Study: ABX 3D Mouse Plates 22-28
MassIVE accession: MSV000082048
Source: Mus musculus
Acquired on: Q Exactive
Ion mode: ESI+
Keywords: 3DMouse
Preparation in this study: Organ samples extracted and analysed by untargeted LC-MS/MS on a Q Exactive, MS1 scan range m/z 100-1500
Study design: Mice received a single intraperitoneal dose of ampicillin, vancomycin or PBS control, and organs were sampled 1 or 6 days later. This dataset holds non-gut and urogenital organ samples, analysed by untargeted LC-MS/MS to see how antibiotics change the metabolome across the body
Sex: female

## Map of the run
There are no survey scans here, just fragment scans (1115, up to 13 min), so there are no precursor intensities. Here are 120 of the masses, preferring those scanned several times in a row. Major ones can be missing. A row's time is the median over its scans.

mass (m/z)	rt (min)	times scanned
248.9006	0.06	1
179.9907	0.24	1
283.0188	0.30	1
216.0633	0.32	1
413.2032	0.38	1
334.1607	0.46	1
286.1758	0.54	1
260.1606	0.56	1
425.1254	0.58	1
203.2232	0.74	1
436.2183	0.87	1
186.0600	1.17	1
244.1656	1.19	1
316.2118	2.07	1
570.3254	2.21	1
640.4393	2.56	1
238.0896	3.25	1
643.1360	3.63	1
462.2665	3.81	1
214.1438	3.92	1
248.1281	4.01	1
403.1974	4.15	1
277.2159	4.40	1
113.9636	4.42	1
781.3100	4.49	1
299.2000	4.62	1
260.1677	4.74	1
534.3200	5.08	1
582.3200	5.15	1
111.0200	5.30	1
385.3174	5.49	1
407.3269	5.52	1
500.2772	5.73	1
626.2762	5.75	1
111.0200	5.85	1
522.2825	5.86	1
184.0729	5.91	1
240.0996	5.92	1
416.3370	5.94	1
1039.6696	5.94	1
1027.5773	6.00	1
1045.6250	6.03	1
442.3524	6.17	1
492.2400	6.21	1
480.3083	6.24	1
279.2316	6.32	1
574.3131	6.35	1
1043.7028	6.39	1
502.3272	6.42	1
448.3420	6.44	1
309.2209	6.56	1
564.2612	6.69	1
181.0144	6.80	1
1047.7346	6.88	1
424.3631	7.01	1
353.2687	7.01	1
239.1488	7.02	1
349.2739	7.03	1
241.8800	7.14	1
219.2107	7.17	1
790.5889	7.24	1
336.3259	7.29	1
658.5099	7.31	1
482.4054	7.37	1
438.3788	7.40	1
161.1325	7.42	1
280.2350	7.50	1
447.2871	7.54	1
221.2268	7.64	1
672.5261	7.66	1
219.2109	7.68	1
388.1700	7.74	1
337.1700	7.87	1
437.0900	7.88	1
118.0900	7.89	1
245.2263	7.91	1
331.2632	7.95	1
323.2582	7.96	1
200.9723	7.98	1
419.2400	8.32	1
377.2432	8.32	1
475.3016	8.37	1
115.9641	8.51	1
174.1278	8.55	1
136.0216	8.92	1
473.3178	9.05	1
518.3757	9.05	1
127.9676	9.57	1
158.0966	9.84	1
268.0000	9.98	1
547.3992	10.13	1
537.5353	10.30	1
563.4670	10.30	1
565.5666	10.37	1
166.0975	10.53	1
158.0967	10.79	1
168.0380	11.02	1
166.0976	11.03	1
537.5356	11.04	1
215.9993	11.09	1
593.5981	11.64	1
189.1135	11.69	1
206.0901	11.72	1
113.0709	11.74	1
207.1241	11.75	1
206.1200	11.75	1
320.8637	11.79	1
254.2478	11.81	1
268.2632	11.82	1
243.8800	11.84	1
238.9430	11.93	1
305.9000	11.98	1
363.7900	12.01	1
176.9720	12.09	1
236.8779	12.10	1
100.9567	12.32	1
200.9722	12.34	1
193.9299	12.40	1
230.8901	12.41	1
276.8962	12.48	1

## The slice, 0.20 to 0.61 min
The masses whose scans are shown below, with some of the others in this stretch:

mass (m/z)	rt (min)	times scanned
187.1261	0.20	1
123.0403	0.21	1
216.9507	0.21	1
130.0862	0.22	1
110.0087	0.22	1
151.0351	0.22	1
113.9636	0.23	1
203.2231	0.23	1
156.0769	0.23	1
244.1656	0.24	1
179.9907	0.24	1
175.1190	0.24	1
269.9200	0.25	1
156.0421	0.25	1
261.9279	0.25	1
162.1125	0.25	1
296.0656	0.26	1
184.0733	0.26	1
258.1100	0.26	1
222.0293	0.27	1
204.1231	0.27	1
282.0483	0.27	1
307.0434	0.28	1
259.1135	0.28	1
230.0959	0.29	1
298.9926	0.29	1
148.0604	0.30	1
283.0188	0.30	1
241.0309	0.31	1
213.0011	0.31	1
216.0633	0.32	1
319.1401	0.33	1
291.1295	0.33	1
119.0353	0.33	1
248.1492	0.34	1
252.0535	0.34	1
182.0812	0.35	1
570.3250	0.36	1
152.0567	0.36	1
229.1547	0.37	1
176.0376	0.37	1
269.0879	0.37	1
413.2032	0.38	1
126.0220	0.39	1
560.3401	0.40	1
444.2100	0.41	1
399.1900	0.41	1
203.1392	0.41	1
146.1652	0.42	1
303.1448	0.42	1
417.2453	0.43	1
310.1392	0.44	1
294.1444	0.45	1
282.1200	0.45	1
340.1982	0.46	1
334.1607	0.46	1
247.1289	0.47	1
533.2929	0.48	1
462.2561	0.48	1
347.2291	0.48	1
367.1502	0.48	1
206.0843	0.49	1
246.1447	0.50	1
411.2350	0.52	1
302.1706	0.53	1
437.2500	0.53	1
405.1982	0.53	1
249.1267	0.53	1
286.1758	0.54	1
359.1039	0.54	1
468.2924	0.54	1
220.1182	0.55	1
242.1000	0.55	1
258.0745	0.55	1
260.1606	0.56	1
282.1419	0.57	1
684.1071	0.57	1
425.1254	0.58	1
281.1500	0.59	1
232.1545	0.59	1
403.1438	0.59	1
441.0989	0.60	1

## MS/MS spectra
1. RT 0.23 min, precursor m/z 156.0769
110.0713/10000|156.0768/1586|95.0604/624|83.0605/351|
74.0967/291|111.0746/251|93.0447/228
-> Ion formula C6H10N3O2+; adduct and structure open. Confidence 1.00. Likely class: Carboxylic acids and derivatives.
Annotated peaks:
95.0604: C5H7N2+
110.0713: C5H8N3+
156.0768: C6H10N3O2+ (precursor)

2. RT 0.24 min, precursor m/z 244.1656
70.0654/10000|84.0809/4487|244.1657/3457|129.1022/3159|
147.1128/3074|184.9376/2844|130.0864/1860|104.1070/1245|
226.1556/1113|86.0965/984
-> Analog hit: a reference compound | CCCC=CC(=O)NC(CCCCN)C(=O)O | [M+H]+ | delta +0.9952 | +N -CH. Ion C11H22N3O3+, neutral C11H21N3O3. The formula is firmer than the structure.
Annotated peaks:
70.0654: C4H8N+
84.0809: C5H10N+
86.0965: C5H12N+
129.1022: C6H13N2O+
130.0864: C6H12NO2+
147.1128: C6H15N2O2+
226.1556: C11H20N3O2+
244.1657: C11H22N3O3+ (precursor)

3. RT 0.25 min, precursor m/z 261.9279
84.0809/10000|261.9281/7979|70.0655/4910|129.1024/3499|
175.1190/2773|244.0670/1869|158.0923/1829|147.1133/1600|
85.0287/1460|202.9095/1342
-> Reads as inorganic or metal-containing ion. A better scan would help confirm this. Confidence 0.57.

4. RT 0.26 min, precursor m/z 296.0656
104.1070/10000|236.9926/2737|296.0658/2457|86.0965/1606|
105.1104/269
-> [M+K]+ of C8H20NO6P, probably Glycero-3-phosphocholine, C[N+](C)(C)CCOP(=O)([O-])OCC(O)CO. Confidence 0.87.
Structure candidates for C8H20NO6P [M+K]+, most likely first:
Glycero-3-phosphocholine, C[N+](C)(C)CCOP(=O)([O-])OCC(O)CO: 0.87
something else: 0.13
Annotated peaks:
86.0965: C5H12N+
104.1070: C5H14NO+ choline
236.9926: C5H11KO6P+ from *CCOP(=O)([O-])OCC(O)CO
296.0658: C8H20KNO6P+ (precursor)

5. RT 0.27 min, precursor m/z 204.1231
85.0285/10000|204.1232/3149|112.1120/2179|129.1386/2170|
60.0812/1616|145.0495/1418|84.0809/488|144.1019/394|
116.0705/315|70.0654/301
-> [M]+ of C9H18NO4; a weak lead is Acetylcarnitine, CC(=O)OC(CC(=O)O)C[N+](C)(C)C or something close to it. Confidence 0.70.
Annotated peaks:
60.0812: C3H10N+
84.0809: C5H10N+
85.0285: C4H5O2+
112.1120: C7H14N+
145.0495: C6H9O4+
204.1232: C9H18NO4+ (precursor)

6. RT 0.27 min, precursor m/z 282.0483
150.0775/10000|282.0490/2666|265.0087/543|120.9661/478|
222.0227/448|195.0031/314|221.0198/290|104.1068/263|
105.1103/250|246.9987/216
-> Fragments with one fitting formula: 150.0775 C6H8N5+. Formula candidates: C10H12N5OS2+, score 0.10.

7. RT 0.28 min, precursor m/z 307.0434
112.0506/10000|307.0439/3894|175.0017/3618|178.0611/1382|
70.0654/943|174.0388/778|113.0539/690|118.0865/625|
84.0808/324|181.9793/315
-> Precursor loses C5H8O4 to 175.0017. Fragments with one fitting formula: 112.0506 C4H6N3O+, 70.0654 C4H8N+. Formula candidates: C8H12N4O7P+, score 0.09.

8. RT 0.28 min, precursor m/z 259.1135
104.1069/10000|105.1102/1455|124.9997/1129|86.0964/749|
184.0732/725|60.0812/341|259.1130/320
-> Ion formula C8H21NO6P+; adduct and structure open. Confidence 0.98. Likely class: Glycerophospholipids. The selected precursor is its M+1 isotope peak.

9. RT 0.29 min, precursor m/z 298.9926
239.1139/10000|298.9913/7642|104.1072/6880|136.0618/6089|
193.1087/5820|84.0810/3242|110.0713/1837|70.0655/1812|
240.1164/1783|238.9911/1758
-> Fragments with one fitting formula: 84.0810 C5H10N+, 70.0655 C4H8N+.

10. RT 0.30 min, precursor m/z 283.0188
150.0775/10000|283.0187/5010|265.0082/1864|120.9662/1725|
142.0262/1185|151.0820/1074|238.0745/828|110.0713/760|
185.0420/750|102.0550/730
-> Ion C6H13NaO9P+, likely [M+Na]+ of C6H13O9P; structure open. Some main peaks are unassigned, so the spectrum may be mixed.

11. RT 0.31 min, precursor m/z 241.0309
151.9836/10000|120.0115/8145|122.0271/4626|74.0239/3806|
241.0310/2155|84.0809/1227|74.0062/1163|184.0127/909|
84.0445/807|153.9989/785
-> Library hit: Cystine; C6H12N2O4S2; [M+H]+; C(N)(CSSCC(N)C(=O)O)C(=O)O.
Annotated peaks:
74.0062: C2H4NS+
74.0239: C2H4NO2+
120.0115: C3H6NO2S+
122.0271: C3H8NO2S+
151.9836: C3H6NO2S2+
153.9989: C3H8NO2S2+
241.0310: C6H13N2O4S2+ (precursor)

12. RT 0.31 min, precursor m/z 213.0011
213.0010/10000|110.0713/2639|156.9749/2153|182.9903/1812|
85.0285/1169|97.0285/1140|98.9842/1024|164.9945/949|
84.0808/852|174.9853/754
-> Reads as metal adduct ion. Confidence 0.59.

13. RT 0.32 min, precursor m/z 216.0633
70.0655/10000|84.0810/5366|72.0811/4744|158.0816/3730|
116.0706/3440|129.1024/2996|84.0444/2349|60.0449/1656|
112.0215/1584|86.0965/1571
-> Tentatively glycerol-3-phosphoethanolamine, NCCOP(=O)(O)OCC(O)CO (C5H14NO6P, [M+H]+). Another ion of the same compound would help confirm this. Confidence 0.62.
Annotated peaks:
60.0449: C2H6NO+
70.0655: C4H8N+
72.0811: C4H10N+
84.0444: C4H6NO+
84.0810: C5H10N+
86.0965: C5H12N+
116.0706: C5H10NO2+

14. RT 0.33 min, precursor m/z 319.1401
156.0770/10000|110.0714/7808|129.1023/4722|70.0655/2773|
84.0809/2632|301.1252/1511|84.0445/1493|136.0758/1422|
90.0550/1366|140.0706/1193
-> [M+H]+ of C15H18N4O4; probably YH dipeptide, NC(Cc1ccc(O)cc1)C(=O)NC(Cc1cnc[nH]1)C(=O)O or a near isomer. Confidence 0.71. Likely class: Carboxylic acids and derivatives.
Annotated peaks:
70.0655: C4H8N+
84.0445: C4H6NO+
84.0809: C5H10N+
90.0550: C3H8NO2+
110.0714: C5H8N3+
129.1023: C6H13N2O+
136.0758: C8H10NO+
140.0706: C7H10NO2+
156.0770: C6H10N3O2+

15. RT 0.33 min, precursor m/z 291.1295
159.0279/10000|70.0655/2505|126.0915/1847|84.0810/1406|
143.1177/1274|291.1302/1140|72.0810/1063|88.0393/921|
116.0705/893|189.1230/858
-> [M+H]+ of C10H18N4O6, probably Argininosuccinic acid, N=C(NCCCC(N)C(=O)O)NC(CC(=O)O)C(=O)O. Confidence 0.78.
Structure candidates for C10H18N4O6 [M+H]+, most likely first:
Argininosuccinic acid, N=C(NCCCC(N)C(=O)O)NC(CC(=O)O)C(=O)O: 0.81
something else: 0.19
Annotated peaks:
70.0655: C4H8N+
72.0810: C4H10N+
84.0810: C5H10N+
88.0393: C3H6NO2+
116.0705: C5H10NO2+ from *CCCC(N)C(=O)O
126.0915: C7H12NO+
143.1177: C7H15N2O+
159.0279: C4H5N3O4+•
189.1230: C8H17N2O3+
291.1302: C10H19N4O6+ (precursor)

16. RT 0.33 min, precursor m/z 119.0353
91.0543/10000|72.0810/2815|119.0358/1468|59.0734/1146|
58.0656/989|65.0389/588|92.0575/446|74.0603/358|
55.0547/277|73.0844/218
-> Ion formula C5H3N4+; adduct and structure open. Another ion of the same compound would help confirm this.

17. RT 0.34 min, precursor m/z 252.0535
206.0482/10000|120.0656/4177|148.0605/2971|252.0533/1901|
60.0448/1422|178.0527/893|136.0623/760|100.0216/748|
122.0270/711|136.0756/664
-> Ion formula C8H14NO6S+; adduct and structure open. Confidence 0.99.
Annotated peaks:
60.0448: C2H6NO+
100.0216: C4H6NS+
120.0656: C4H10NO3+
122.0270: C3H8NO2S+
136.0756: C8H10NO+
148.0605: C5H10NO4+
178.0527: C6H12NO3S+
206.0482: C7H12NO4S+
252.0533: C8H14NO6S+ (precursor)

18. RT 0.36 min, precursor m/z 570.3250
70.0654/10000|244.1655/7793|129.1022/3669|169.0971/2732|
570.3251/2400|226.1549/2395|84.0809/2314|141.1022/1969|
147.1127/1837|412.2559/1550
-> Ion C25H44N7O8+, likely [M+H]+ of C25H43N7O8; structure open. Confidence 0.99. Likely class: Polypeptides.
Structure candidates for C25H43N7O8 [M+H]+, most likely first:
CC(NC(=O)C(N)CO)C(=O)N1CCCC1C(=O)NC(C)C(=O)N1CCCC1C(=O)NC(CCCCN)C(=O)O (in silico): 0.17
something else: 0.83
Annotated peaks:
70.0654: C4H8N+
84.0809: C5H10N+
129.1022: C6H13N2O+
141.1022: C7H13N2O+
147.1127: C6H15N2O2+
169.0971: C8H13N2O2+
226.1549: C11H20N3O2+
244.1655: C11H22N3O3+
412.2559: C19H34N5O5+
570.3251: C25H44N7O8+ (precursor)

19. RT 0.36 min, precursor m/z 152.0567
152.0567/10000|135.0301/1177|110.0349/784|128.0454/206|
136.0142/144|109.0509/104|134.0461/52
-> guanine, C5H5N5O, [M+H]+, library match (level 2). SMILES Nc1nc(O)c2[nH]cnc2n1. Compound class: Organoheterocyclic compounds / Imidazopyrimidines.
Annotated peaks:
109.0509: C4H5N4+
110.0349: C4H4N3O+
134.0461: C5H4N5+
135.0301: C5H3N4O+
152.0567: C5H6N5O+ (precursor)

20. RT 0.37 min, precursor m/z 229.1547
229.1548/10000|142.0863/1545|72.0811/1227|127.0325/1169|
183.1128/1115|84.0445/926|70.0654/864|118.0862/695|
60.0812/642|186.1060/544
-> [M]+ of C11H21N2O3, probably Tmap, CC(C(=O)N1CCCC1C(=O)[O-])[N+](C)(C)C. Confidence 0.72. Likely class: Carboxylic acids and derivatives.
Structure candidates for C11H20N2O3 [M]+, most likely first:
Tmap, CC(C(=O)N1CCCC1C(=O)[O-])[N+](C)(C)C: 0.72
something else: 0.28
Annotated peaks:
60.0812: C3H10N+ protonated trimethylamine
70.0654: C4H8N+ pyrrolinium (proline/pyrrolidine immonium)
72.0811: C4H10N+
84.0445: C4H6NO+
118.0862: C5H12NO2+
142.0863: C7H12NO2+
183.1128: C9H15N2O2+
229.1548: C11H21N2O3+ (precursor)

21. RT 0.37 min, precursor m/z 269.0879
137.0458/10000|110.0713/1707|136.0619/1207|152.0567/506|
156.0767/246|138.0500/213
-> [M+H]+ of C10H12N4O5, probably Inosine, O=c1nc[nH]c2c1ncn2C1OC(CO)C(O)C1O. Confidence 0.89. Likely class: Purine nucleosides.
Structure candidates for C10H12N4O5 [M+H]+, most likely first:
Inosine, O=c1nc[nH]c2c1ncn2C1OC(CO)C(O)C1O: 0.89
something else: 0.11
Annotated peaks:
110.0713: C5H8N3+
137.0458: C5H5N4O+ from *n1cnc2c(=O)nc[nH]c21

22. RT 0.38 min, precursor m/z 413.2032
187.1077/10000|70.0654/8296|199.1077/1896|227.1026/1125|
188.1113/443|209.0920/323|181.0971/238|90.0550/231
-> Ion C18H29N4O7+, likely [M+H]+ of C18H28N4O7; structure open. Confidence 0.98. Likely class: Polypeptides.
Structure candidates for C18H28N4O7 [M+H]+, most likely first:
CC(NC(=O)C1CCCN1C(=O)C(CCC(=O)O)NC(=O)C1CCCN1)C(=O)O (in silico): 0.20
something else: 0.80
Annotated peaks:
70.0654: C4H8N+
187.1077: C8H15N2O3+
199.1077: C9H15N2O3+
227.1026: C10H15N2O4+

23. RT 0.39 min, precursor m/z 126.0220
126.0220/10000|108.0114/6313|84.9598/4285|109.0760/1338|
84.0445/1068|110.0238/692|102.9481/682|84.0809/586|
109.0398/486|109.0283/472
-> Best structure, with high confidence: Taurine, NCCS(=O)(=O)O (C2H7NO3S, [M+H]+).

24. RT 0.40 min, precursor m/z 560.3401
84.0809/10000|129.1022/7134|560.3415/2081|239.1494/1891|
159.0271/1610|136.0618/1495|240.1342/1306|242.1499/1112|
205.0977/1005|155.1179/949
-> Ion C24H46N7O8+, likely [M+H]+ of C24H45N7O8; structure open. Confidence 0.97. Likely class: Carboxylic acids and derivatives.
Structure candidates for C24H45N7O8 [M+H]+, most likely first:
CC(C)CC(NC(=O)C(CCC(N)=O)NC(=O)C(N)CCCCN)C(=O)NC(C)C(=O)NC(C(=O)O)C(C)O (in silico): 0.12
something else: 0.88
Annotated peaks:
84.0809: C5H10N+
129.1022: C6H13N2O+
136.0618: C5H6N5+
155.1179: C8H15N2O+
205.0977: C11H13N2O2+
239.1494: C10H23O6+
240.1342: C11H18N3O3+
242.1499: C11H20N3O3+
560.3415: C24H46N7O8+ (precursor)

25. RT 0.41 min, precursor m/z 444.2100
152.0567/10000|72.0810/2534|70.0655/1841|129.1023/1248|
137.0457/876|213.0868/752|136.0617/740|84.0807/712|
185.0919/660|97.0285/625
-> Ion formula probably C18H30N5O8+. A better scan would help confirm this. Confidence 0.59.
Structure candidates for C18H29N5O8 [M+H]+, most likely first:
CC(C)C(NC(=O)C1CCCN1C(=O)C(N)CC(=O)O)C(=O)NC(CC(N)=O)C(=O)O (in silico): 0.10
something else: 0.90
Annotated peaks:
70.0655: C4H8N+
72.0810: C4H10N+
84.0807: C5H10N+
97.0285: C5H5O2+
129.1023: C6H13N2O+
136.0617: C5H6N5+
137.0457: C5H5N4O+
152.0567: C5H6N5O+
185.0919: C8H13N2O3+
213.0868: C9H13N2O4+

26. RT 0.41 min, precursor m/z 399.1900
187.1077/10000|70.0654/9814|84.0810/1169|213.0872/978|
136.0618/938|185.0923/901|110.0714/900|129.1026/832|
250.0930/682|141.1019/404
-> Fragments with one fitting formula: 136.0618 C5H6N5+, 129.1026 C6H13N2O+, 110.0714 C5H8N3+, 84.0810 C5H10N+, 70.0654 C4H8N+.

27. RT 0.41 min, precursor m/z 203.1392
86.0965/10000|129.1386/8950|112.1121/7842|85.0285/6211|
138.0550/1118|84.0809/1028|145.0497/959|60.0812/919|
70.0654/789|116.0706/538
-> Ion C9H19N2O3+, likely [M+H]+ of C9H18N2O3; structure open. Confidence 0.77. Likely class: Carboxylic acids and derivatives.
Annotated peaks:
60.0812: C3H10N+
70.0654: C4H8N+
84.0809: C5H10N+
85.0285: C4H5O2+
86.0965: C5H12N+
112.1121: C7H14N+
116.0706: C5H10NO2+
129.1386: C7H17N2+

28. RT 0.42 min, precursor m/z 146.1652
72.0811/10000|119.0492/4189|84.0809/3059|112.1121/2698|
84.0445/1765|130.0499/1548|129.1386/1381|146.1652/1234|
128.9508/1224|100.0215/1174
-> [M+H]+ of C7H19N3, probably spermidine, NCCCCNCCCN. Some main peaks are unassigned, so the spectrum may be mixed.

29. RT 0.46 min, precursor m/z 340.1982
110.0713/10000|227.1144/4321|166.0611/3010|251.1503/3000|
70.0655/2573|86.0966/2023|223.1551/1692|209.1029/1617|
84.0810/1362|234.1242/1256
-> Ion C15H26N5O4+, likely [M+H]+ of C15H25N5O4; structure open. Confidence 0.96.
Structure candidates for C15H25N5O4 [M+H]+, most likely first:
CCC(C)C(N)C(=O)NC(Cc1cnc[nH]1)C(=O)NC(C)C(=O)O: 0.46
CC(C)CC(N)C(=O)NC(Cc1cnc[nH]1)C(=O)NC(C)C(=O)O: 0.04
something else: 0.50
Annotated peaks:
70.0655: C4H8N+
84.0810: C5H10N+
86.0966: C5H12N+
110.0713: C5H8N3+
166.0611: C7H8N3O2+
209.1029: C9H13N4O2+
223.1551: C11H19N4O+
227.1144: C9H15N4O3+
234.1242: C12H16N3O2+
251.1503: C12H19N4O2+

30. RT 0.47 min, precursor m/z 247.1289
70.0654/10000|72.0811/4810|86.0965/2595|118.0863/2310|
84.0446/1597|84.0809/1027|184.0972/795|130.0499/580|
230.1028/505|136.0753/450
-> Ion formula C10H19N2O5+; adduct and structure open. Confidence 1.00. Likely class: Carboxylic acids and derivatives.
Annotated peaks:
70.0654: C4H8N+
72.0811: C4H10N+
84.0446: C4H6NO+
84.0809: C5H10N+
86.0965: C5H12N+
118.0863: C5H12NO2+
130.0499: C5H8NO3+
136.0753: C8H10NO+
184.0972: C9H14NO3+
230.1028: C10H16NO5+

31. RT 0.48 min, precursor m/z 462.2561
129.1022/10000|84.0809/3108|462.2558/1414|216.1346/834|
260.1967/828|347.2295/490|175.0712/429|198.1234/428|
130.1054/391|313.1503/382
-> Ion C19H36N5O8+, likely [M+H]+ of C19H35N5O8; structure open. Confidence 0.97. Likely class: Polypeptides.
Structure candidates for C19H35N5O8 [M+H]+, most likely first:
CC(C)CC(NC(=O)C(CCCCN)NC(=O)C(CO)NC(=O)C(N)CC(=O)O)C(=O)O (in silico): 0.14
CCC(C)C(NC(=O)C(CCCCN)NC(=O)C(CO)NC(=O)C(N)CC(=O)O)C(=O)O (in silico): 0.07
something else: 0.79
Annotated peaks:
84.0809: C5H10N+
129.1022: C6H13N2O+
175.0712: C6H11N2O4+
198.1234: C9H16N3O2+
216.1346: C9H18N3O3+
260.1967: C12H26N3O3+
347.2295: C15H31N4O5+
462.2558: C19H36N5O8+ (precursor)

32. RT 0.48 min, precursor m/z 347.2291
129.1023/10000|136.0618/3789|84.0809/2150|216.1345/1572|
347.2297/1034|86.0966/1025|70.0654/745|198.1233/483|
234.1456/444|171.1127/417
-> [M+H]+ of C15H30N4O5; a weak lead is Leu-Lys-Ser, CC(C)CC(N)C(=O)NC(CCCCN)C(=O)NC(CO)C(=O)O or something close to it. Confidence 0.51. Likely class: Polypeptides.
Annotated peaks:
70.0654: C4H8N+
84.0809: C5H10N+
86.0966: C5H12N+
129.1023: C6H13N2O+
171.1127: C8H15N2O2+
198.1233: C9H16N3O2+
216.1345: C9H18N3O3+
234.1456: C9H20N3O4+
347.2297: C15H31N4O5+ (precursor)

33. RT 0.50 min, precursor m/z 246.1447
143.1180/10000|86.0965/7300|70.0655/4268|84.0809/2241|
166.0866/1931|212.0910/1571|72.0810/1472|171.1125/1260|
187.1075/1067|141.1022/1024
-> Ion C10H20N3O4+, likely [M+H]+ of C10H19N3O4; structure open. Confidence 0.95. Likely class: Carboxylic acids and derivatives.
Annotated peaks:
70.0655: C4H8N+
72.0810: C4H10N+
84.0809: C5H10N+
86.0965: C5H12N+
141.1022: C7H13N2O+
143.1180: C7H15N2O+
166.0866: C9H12NO2+
171.1125: C8H15N2O2+
187.1075: C8H15N2O3+

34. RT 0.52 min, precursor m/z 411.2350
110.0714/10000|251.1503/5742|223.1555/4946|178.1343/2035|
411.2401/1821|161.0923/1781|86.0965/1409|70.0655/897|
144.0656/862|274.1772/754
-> Ion C18H31N6O5+, likely [M+H]+ of C18H30N6O5; structure open. Confidence 0.97. Likely class: Polypeptides.
Structure candidates for C18H30N6O5 [M+H]+, most likely first:
CCC(C)C(NC(=O)C(N)Cc1cnc[nH]1)C(=O)NC(CCC(N)=O)C(=O)OC (in silico): 0.07
COC(=O)C(CCC(N)=O)NC(=O)C(CC(C)C)NC(=O)C(N)Cc1cnc[nH]1 (in silico): 0.06
something else: 0.87
Annotated peaks:
70.0655: C4H8N+
86.0965: C5H12N+
110.0714: C5H8N3+
144.0656: C6H10NO3+
161.0923: C6H13N2O3+
178.1343: C10H16N3+
223.1555: C11H19N4O+
251.1503: C12H19N4O2+
274.1772: C12H24N3O4+
411.2401: C18H31N6O5+ (precursor)

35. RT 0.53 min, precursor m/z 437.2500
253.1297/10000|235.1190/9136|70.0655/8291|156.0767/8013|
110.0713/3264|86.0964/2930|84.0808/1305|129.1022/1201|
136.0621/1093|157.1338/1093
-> Ion C20H33N6O5+, likely [M+H]+ of C20H32N6O5; structure open. Confidence 0.98. Likely class: Polypeptides.
Structure candidates for C20H32N6O5 [M+H]+, most likely first:
CCC(C)C(NC(=O)C(C)N)C(=O)N1CCCC1C(=O)NC(Cc1cnc[nH]1)C(=O)O (in silico): 0.08
CC(C)CC(NC(=O)C(C)N)C(=O)N1CCCC1C(=O)NC(Cc1cnc[nH]1)C(=O)O (in silico): 0.07
something else: 0.85
Annotated peaks:
70.0655: C4H8N+
84.0808: C5H10N+
86.0964: C5H12N+
110.0713: C5H8N3+
129.1022: C6H13N2O+
136.0621: C5H6N5+
156.0767: C6H10N3O2+
157.1338: C8H17N2O+
235.1190: C11H15N4O2+
253.1297: C11H17N4O3+

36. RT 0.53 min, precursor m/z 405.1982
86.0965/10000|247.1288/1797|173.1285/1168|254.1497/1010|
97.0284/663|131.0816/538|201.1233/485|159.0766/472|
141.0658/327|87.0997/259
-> Ion C16H29N4O8+, likely [M+H]+ of C16H28N4O8; structure open. Confidence 0.90. Likely class: Polypeptides.
Annotated peaks:
86.0965: C5H12N+
97.0284: C5H5O2+
131.0816: C5H11N2O2+
159.0766: C6H11N2O3+
173.1285: C8H17N2O2+
201.1233: C9H17N2O3+
247.1288: C10H19N2O5+
254.1497: C12H20N3O3+

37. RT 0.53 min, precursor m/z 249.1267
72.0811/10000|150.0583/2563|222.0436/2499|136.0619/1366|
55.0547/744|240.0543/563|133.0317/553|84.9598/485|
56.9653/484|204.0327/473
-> [M+H]+ of C10H20N2O3S; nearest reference CSCCC(NC(=O)C(N)C(C)C)C(=O)O, or a close isomer.
Annotated peaks:
55.0547: C4H7+
72.0811: C4H10N+
133.0317: C5H9O2S+
150.0583: C5H12NO2S+

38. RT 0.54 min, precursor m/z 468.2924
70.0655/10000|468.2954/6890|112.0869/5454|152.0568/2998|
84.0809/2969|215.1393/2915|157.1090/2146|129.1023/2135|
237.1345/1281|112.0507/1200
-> Ion C21H38N7O5+, likely [M+H]+ of C21H37N7O5; structure open. Confidence 0.95.
Structure candidates for C21H37N7O5 [M+H]+, most likely first:
CC(C)C(NC(=O)C1CCCN1C(=O)C1CCCN1C(=O)C(N)CCCNC(=N)N)C(=O)O (in silico): 0.21
something else: 0.79
Annotated peaks:
70.0655: C4H8N+
84.0809: C5H10N+
112.0507: C4H6N3O+
112.0869: C5H10N3+
129.1023: C6H13N2O+
152.0568: C5H6N5O+
157.1090: C6H13N4O+
215.1393: C10H19N2O3+
237.1345: C11H17N4O2+
468.2954: C21H38N7O5+ (precursor)

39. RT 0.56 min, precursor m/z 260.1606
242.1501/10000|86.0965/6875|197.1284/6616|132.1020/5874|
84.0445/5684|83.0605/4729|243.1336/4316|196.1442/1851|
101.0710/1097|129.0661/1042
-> Ion C11H22N3O4+, likely [M+H]+ of C11H21N3O4; structure open. Confidence 0.98. Likely class: Carboxylic acids and derivatives.
Structure candidates for C11H21N3O4 [M+H]+, most likely first:
Gln-Ile, CCC(C)C(NC(=O)C(N)CCC(N)=O)C(=O)O: 0.10
Gln-Leu, CC(C)CC(NC(=O)C(N)CCC(N)=O)C(=O)O: 0.06
something else: 0.84
Annotated peaks:
83.0605: C4H7N2+
84.0445: C4H6NO+
86.0965: C5H12N+
101.0710: C4H9N2O+
129.0661: C5H9N2O2+
132.1020: C6H14NO2+
196.1442: C10H18N3O+
197.1284: C10H17N2O2+
242.1501: C11H20N3O3+
243.1336: C11H19N2O4+

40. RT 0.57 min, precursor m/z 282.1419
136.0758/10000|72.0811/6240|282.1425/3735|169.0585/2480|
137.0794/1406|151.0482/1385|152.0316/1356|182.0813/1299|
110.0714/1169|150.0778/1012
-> Comes out with scan 39, and the two masses fit one molecule, C11H21N3O4, as [M+H]+ there and [M+Na]+ here. That would make the ion C11H21N3NaO4+.
Annotated peaks:
72.0811: C4H10N+
110.0714: C5H8N3+
136.0758: C8H10NO+
151.0482: C5H8N2NaO2+
152.0316: C5H7NNaO3+
169.0585: C5H10N2NaO3+
182.0813: C9H12NO3+
282.1425: C11H21N3NaO4+ (precursor)

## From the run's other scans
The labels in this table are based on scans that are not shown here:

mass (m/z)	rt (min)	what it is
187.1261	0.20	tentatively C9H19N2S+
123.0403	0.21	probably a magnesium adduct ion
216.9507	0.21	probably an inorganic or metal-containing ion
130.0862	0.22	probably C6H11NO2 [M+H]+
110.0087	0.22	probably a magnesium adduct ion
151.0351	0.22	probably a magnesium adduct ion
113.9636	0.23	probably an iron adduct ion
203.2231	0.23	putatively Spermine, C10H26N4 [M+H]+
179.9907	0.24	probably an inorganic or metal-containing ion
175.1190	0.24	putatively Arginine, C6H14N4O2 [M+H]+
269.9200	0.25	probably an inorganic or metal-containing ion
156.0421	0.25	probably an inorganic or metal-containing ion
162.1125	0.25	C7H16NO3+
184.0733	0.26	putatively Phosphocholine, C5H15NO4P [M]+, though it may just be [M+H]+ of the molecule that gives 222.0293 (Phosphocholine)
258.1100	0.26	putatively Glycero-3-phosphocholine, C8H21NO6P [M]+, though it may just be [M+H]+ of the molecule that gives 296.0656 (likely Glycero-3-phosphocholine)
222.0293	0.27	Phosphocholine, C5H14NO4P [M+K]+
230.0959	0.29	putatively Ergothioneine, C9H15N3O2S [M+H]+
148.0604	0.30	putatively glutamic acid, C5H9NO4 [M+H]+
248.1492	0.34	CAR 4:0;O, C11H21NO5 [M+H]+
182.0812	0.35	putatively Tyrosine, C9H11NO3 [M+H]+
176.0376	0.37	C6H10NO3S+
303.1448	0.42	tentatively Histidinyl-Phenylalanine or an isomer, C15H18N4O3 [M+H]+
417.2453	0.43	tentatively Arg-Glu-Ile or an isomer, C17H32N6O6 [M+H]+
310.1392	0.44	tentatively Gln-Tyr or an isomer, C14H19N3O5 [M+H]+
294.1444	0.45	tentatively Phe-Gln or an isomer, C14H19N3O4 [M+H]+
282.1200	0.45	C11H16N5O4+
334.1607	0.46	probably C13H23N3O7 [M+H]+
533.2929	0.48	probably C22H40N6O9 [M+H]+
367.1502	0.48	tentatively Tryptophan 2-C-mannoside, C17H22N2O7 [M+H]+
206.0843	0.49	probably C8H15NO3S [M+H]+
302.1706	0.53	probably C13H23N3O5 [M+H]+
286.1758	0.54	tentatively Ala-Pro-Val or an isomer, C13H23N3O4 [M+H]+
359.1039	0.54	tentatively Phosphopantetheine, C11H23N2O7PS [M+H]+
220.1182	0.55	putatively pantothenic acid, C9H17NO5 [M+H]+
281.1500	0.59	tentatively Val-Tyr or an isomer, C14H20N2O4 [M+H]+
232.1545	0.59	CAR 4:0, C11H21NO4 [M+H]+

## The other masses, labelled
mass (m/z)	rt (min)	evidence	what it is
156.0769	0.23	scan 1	C6H10N3O2+
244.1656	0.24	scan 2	probably C11H21N3O3 [M+H]+
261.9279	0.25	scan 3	probably an inorganic or metal-containing ion
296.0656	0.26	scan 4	likely Glycero-3-phosphocholine, C8H20NO6P [M+K]+
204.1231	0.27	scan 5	tentatively Acetylcarnitine or an isomer, C9H18NO4 [M]+
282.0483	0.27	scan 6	no label
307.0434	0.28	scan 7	no label
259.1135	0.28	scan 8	perhaps an isotope peak of C8H21NO6P+
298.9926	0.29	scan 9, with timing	probably [M+K]+ of the molecule that gives 283.0188 (C6H13O9P)
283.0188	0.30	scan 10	probably C6H13O9P [M+Na]+ (the spectrum may be mixed)
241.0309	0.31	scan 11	putatively Cystine, C6H12N2O4S2 [M+H]+
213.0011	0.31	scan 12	probably a metal adduct ion
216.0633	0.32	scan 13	tentatively glycerol-3-phosphoethanolamine, C5H14NO6P [M+H]+
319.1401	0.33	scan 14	likely YH dipeptide or an isomer, C15H18N4O4 [M+H]+
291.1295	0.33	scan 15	likely Argininosuccinic acid, C10H18N4O6 [M+H]+
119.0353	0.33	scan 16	probably C5H3N4+
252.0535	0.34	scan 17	C8H14NO6S+
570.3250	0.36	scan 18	probably C25H43N7O8 [M+H]+
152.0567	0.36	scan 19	putatively guanine, C5H5N5O [M+H]+
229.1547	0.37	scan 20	likely Tmap, C11H21N2O3 [M]+
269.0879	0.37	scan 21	likely Inosine, C10H12N4O5 [M+H]+
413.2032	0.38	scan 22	probably C18H28N4O7 [M+H]+
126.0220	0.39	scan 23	likely Taurine, C2H7NO3S [M+H]+
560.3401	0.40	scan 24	probably C24H45N7O8 [M+H]+
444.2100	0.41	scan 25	tentatively C18H30N5O8+
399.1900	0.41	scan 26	no label
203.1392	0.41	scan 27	probably C9H18N2O3 [M+H]+
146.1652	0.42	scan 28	likely spermidine, C7H19N3 [M+H]+ (the spectrum may be mixed)
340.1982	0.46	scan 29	probably C15H25N5O4 [M+H]+
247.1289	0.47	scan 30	C10H19N2O5+
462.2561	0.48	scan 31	probably C19H35N5O8 [M+H]+
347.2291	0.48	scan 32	tentatively Leu-Lys-Ser or an isomer, C15H30N4O5 [M+H]+
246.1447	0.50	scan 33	probably C10H19N3O4 [M+H]+
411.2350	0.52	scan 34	probably C18H30N6O5 [M+H]+
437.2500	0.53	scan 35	probably C20H32N6O5 [M+H]+
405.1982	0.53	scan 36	probably C16H28N4O8 [M+H]+
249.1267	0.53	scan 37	tentatively CSCCC(NC(=O)C(N)C(C)C)C(=O)O or an isomer, C10H20N2O3S [M+H]+
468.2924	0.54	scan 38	probably C21H37N7O5 [M+H]+
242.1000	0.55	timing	probably [M+Na]+ of the molecule that gives 220.1182 (putatively pantothenic acid)
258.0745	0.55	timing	probably [M+K]+ of the molecule that gives 220.1182 (putatively pantothenic acid)
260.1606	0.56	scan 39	probably C11H21N3O4 [M+H]+
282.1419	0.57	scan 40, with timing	probably [M+Na]+ of the molecule that gives 260.1606 (C11H21N3O4)
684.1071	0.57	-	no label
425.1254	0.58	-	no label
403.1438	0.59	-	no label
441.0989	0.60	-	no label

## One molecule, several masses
- At 0.30 min, 2 masses probably come from one molecule, C6H13O9P: 283.0188 [M+Na]+ and 298.9926 [M+K]+.
- At 0.55 min, 3 masses probably come from one molecule, putatively pantothenic acid (C9H17NO5): 220.1182 [M+H]+, 242.1000 [M+Na]+ and 258.0745 [M+K]+.
- At 0.56 min, 2 masses probably come from one molecule, C11H21N3O4: 260.1606 [M+H]+ and 282.1419 [M+Na]+.